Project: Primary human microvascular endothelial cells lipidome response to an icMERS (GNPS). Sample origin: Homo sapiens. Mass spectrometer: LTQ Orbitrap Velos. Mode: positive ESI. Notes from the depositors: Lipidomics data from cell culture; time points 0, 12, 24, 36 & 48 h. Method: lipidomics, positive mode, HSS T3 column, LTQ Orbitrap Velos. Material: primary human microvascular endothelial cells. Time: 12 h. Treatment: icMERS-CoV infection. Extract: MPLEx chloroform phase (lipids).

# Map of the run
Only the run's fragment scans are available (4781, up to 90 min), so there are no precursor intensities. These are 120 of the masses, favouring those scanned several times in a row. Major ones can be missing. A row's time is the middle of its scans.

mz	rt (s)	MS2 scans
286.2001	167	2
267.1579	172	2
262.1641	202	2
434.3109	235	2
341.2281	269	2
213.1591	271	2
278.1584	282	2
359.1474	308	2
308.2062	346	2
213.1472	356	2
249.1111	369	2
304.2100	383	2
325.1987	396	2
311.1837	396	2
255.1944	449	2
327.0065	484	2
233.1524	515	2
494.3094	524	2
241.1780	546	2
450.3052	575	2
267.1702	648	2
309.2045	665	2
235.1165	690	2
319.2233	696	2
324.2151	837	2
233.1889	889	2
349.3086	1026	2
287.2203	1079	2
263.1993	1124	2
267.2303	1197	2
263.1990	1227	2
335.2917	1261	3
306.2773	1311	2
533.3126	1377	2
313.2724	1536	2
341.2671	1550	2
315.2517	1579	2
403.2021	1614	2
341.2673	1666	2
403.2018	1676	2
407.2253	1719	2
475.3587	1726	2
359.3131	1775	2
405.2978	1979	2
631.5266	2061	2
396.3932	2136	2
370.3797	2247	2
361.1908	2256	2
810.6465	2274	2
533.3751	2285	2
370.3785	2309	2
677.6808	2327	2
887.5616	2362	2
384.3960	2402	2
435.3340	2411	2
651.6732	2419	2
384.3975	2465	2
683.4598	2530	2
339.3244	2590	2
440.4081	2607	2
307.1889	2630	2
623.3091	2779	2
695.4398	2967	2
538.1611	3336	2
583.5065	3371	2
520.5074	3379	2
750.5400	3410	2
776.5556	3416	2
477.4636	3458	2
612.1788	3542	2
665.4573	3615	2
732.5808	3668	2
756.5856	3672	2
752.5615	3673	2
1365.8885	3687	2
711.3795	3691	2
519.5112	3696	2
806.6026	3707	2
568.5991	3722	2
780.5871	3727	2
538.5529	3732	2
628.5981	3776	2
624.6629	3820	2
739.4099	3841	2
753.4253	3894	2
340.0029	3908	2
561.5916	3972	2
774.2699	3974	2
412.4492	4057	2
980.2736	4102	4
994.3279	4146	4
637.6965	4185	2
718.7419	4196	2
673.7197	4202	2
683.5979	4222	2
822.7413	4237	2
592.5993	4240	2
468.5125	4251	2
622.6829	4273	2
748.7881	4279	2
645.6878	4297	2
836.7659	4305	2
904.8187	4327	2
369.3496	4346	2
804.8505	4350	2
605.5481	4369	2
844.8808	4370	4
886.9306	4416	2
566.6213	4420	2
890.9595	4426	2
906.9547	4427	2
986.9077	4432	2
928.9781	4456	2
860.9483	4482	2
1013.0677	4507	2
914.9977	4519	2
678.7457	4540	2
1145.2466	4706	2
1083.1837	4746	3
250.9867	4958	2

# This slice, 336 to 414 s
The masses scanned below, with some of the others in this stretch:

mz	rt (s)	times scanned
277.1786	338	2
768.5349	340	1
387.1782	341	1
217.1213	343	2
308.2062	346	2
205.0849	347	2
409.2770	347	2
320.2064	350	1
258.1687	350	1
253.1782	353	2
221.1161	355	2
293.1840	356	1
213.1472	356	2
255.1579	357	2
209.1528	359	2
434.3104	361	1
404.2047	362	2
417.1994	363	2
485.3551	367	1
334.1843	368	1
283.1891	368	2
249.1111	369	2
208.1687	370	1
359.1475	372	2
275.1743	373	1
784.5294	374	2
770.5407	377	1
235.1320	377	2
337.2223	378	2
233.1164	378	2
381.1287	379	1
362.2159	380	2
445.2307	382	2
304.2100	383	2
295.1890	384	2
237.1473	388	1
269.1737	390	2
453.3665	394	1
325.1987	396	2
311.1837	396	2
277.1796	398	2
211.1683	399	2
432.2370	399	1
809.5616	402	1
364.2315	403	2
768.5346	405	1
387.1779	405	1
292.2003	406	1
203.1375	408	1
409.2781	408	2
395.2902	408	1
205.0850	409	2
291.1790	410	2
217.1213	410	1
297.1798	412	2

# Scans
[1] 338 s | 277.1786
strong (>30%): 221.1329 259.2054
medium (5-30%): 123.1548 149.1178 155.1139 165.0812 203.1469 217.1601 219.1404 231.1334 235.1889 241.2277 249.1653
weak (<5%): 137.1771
Composition C17H25O3+; not identified further. This scan alone may not settle the call.

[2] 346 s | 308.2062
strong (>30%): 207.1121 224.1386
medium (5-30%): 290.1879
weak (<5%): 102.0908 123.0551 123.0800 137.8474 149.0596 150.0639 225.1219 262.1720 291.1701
No confident formula. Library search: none.

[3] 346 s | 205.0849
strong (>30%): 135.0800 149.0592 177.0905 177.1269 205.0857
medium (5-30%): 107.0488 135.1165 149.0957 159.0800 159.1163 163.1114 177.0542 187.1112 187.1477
Precursor loses CO to 177.0905, C2H4 to 177.0542, CH2O2 to 159.0800. Ion formula probably C12H13O3+.

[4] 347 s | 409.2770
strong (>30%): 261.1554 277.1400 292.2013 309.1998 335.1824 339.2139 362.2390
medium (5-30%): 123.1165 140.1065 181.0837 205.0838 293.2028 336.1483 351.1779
Low-mass fragments fit 123.1165 C9H15+. No confident formula. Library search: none.

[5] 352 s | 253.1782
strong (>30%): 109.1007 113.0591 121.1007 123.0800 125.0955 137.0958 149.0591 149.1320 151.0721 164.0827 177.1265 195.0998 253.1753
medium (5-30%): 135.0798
C15H25O3+; most likely C15H24O3 as [M+H]+. No structure assigned.

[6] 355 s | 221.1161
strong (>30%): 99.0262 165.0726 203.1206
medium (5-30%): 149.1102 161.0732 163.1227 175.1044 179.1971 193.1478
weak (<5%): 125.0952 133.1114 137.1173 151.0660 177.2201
Composition C13H17O3+; not identified further. This scan alone may not settle the call. Some main peaks are unassigned, so the spectrum may be mixed.

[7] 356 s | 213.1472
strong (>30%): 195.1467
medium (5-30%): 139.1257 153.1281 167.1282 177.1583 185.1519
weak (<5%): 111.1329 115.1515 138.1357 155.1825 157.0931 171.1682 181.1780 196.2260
Precursor loses CO to 185.1519. Composition C12H21O3+; not identified further. This scan alone may not settle the call. Some main peaks are unassigned, so the spectrum may be mixed.

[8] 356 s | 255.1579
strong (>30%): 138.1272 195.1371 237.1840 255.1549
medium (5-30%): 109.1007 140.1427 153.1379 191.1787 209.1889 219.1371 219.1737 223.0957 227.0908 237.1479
Precursor loses H2O to 237.1479, 2 H2O to 219.1371, C2H4O2 to 195.1371, C6H10O4 to 109.1007. Low-mass fragments fit 153.1379 C9H17N2+, 138.1272 C9H16N+, 109.1007 C8H13+. No confident formula. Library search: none.

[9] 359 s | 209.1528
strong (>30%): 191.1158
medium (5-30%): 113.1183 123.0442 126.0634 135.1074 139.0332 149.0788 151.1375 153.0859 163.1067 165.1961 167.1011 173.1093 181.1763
Composition C13H21O2+; not identified further. This scan alone may not settle the call. Some main peaks are unassigned, so the spectrum may be mixed.

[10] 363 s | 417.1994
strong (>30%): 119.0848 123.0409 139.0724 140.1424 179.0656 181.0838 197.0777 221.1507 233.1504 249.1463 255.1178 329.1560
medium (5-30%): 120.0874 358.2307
Low-mass fragments fit 140.1424 C9H18N+, 119.0848 C9H11+. No confident formula. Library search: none.

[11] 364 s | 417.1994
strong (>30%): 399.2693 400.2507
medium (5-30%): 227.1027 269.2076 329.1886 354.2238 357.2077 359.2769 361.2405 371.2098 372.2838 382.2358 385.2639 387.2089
No confident formula. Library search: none.

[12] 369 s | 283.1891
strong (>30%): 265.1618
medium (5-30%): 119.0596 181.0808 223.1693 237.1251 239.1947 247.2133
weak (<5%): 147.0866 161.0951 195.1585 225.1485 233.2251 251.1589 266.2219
Ion formula probably C16H27O4+. This scan alone may not settle the call. Some main peaks are unassigned, so the spectrum may be mixed.

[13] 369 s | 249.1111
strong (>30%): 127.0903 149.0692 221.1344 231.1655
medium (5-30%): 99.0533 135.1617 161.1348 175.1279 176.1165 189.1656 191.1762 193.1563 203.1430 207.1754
Composition C14H17O4+; not identified further. This scan alone may not settle the call. Some main peaks are unassigned, so the spectrum may be mixed.

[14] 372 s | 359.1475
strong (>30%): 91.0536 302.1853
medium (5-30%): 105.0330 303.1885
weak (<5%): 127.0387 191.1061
C20H23O6+; most likely C20H22O6 as [M+H]+. No structure assigned. This scan alone may not settle the call.

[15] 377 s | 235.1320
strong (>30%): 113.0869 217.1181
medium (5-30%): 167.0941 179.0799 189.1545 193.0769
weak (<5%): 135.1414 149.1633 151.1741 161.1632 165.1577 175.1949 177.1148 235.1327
Composition C14H19O3+; not identified further. This scan alone may not settle the call.

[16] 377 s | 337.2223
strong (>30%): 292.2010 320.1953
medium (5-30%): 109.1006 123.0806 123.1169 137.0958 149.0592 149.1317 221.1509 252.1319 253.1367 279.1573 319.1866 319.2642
Precursor loses NH3 to 320.1953, CH3NO to 292.2010. Low-mass fragments fit 149.1317 C11H17+, 137.0958 C9H13O+, 123.1169 C9H15+, 123.0806 C8H11O+, 109.1006 C8H13+. Tentative formulas, best first: C17H29N4O3+, score 0.85. Top candidate: [M+H]+ of C17H28N4O3. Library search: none.

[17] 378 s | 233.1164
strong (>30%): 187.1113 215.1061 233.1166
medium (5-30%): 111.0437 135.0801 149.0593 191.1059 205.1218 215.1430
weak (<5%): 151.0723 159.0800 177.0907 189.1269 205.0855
C14H17O3+; most likely C14H16O3 as [M+H]+. No structure assigned.

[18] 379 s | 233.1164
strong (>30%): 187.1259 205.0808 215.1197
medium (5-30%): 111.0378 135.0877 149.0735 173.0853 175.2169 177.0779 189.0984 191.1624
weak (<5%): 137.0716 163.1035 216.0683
Composition C14H17O3+; not identified further. This scan alone may not settle the call. Some main peaks are unassigned, so the spectrum may be mixed.

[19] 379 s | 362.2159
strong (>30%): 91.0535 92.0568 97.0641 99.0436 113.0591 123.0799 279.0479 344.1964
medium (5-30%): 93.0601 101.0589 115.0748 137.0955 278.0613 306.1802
Ion formula probably C17H32NO7+.
Ranked candidates for C17H28O7 [M+NH4]+: 0.06 C=C(C)C(O)(C1COC(C)(C)O1)C(OC(C)=O)C1COC(C)(C)O1; 0.05 Monic acid A, CC(=CC(=O)O)CC1OCC(CC2OC2C(C)C(C)O)C(O)C1O; 0.89 not listed

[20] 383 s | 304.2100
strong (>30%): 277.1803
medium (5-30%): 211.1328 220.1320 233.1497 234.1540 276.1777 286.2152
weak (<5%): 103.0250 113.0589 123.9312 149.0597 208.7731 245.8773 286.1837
Ion formula probably C15H30NO5+. This scan alone may not settle the call.

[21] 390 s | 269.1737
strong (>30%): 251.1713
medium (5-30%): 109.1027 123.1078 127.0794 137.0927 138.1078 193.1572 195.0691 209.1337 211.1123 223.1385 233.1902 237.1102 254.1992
Composition C15H25O4+; not identified further. This scan alone may not settle the call. Some main peaks are unassigned, so the spectrum may be mixed.

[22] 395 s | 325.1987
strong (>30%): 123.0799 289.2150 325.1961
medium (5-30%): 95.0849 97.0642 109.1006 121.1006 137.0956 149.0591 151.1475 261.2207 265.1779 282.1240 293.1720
Precursor loses CH4O to 293.1720, C2H4O2 to 265.1779. Low-mass fragments fit 151.1475 C11H19+, 121.1006 C9H13+, 109.1006 C8H13+, 95.0849 C7H11+. No confident formula. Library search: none.

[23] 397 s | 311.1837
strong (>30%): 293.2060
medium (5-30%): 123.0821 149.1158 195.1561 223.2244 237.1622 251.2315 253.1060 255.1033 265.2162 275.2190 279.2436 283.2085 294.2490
Ion formula probably C17H27O5+. This scan alone may not settle the call. Some main peaks are unassigned, so the spectrum may be mixed.

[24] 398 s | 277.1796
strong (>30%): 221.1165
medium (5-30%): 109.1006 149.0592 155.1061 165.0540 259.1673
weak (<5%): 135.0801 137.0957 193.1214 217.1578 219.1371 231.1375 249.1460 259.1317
Precursor loses C4H8 to 221.1165. C17H25O3+; most likely C17H24O3 as [M+H]+. No structure assigned.

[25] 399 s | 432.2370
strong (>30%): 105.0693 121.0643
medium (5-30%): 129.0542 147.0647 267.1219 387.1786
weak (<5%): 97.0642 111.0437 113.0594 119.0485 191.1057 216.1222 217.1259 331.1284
C24H34NO6+; most likely C24H30O6 as [M+NH4]+. No structure assigned.

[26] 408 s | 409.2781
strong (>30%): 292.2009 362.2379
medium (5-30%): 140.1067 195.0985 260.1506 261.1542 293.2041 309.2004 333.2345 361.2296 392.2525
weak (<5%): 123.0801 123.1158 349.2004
Precursor loses NH3 to 392.2525. Low-mass fragments fit 140.1067 C8H14NO+. No confident formula. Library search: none.

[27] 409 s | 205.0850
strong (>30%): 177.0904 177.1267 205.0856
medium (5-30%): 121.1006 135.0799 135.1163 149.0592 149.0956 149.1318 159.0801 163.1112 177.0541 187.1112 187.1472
Precursor loses CO to 177.0904, C2H4 to 177.0541, CH2O2 to 159.0801. Ion formula probably C12H13O3+.

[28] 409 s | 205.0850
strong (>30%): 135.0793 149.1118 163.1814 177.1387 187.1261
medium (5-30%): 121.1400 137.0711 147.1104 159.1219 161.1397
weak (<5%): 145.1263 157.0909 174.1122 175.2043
Ion formula probably C12H13O3+. This scan alone may not settle the call. Some main peaks are unassigned, so the spectrum may be mixed.

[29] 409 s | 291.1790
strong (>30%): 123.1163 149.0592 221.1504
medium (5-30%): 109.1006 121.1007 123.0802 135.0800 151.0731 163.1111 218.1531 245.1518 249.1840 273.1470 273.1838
Low-mass fragments fit 135.0800 C9H11O+, 123.1163 C9H15+, 123.0802 C8H11O+, 121.1007 C9H13+, 109.1006 C8H13+. No confident formula. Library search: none.

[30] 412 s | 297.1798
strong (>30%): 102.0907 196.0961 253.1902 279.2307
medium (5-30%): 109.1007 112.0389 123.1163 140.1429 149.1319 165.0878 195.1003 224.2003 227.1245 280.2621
Precursor loses CO2 to 253.1902. C15H25N2O4+; most likely C15H24N2O4 as [M+H]+. No structure assigned. This scan alone may not settle the call.

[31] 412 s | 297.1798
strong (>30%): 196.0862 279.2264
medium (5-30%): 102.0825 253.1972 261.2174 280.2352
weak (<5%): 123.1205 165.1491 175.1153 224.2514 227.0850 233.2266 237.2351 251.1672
Ion formula probably C15H25N2O4+. This scan alone may not settle the call. Some main peaks are unassigned, so the spectrum may be mixed.

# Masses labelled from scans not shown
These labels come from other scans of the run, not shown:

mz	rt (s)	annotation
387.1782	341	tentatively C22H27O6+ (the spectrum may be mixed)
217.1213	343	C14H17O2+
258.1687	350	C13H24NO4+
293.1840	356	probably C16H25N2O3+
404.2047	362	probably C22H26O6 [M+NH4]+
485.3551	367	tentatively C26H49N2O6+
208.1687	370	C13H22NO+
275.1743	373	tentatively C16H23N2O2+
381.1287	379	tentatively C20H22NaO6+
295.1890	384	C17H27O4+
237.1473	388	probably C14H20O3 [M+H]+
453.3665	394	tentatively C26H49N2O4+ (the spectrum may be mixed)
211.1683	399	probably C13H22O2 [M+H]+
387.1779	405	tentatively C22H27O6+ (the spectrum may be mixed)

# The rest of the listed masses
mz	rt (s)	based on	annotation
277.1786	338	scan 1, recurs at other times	probably C17H25O3+ (perhaps background, or a peak's tail)
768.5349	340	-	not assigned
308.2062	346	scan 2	not assigned
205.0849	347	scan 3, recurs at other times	tentatively C12H13O3+ (perhaps background, or a peak's tail)
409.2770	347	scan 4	not assigned
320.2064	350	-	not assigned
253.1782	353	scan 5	probably C15H24O3 [M+H]+
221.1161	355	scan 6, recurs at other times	probably C13H17O3+ (the spectrum may be mixed) (perhaps background, or a peak's tail)
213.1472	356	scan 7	probably C12H21O3+ (the spectrum may be mixed)
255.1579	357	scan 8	not assigned
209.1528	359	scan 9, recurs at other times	probably C13H21O2+ (the spectrum may be mixed) (perhaps background, or a peak's tail)
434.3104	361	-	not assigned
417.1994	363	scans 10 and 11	not assigned
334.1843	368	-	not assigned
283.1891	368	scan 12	tentatively C16H27O4+ (the spectrum may be mixed)
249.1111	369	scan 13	probably C14H17O4+ (the spectrum may be mixed)
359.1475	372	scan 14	probably C20H22O6 [M+H]+
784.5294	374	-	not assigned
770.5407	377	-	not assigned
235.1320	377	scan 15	probably C14H19O3+
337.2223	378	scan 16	not assigned
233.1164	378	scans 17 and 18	probably C14H16O3 [M+H]+
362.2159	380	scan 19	tentatively C17H32NO7+
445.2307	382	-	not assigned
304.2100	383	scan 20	tentatively C15H30NO5+
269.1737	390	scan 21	probably C15H25O4+ (the spectrum may be mixed)
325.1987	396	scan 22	not assigned
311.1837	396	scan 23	tentatively C17H27O5+ (the spectrum may be mixed)
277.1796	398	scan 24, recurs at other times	probably C17H24O3 [M+H]+ (perhaps background, or a peak's tail)
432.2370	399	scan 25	probably C24H30O6 [M+NH4]+
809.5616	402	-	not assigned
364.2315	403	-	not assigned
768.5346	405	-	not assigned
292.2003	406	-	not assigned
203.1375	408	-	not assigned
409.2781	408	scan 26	not assigned
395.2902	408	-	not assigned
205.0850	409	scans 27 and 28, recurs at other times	tentatively C12H13O3+ (perhaps background, or a peak's tail)
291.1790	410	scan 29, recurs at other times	not assigned (perhaps background, or a peak's tail)
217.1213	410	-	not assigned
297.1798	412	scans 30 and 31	probably C15H24N2O4 [M+H]+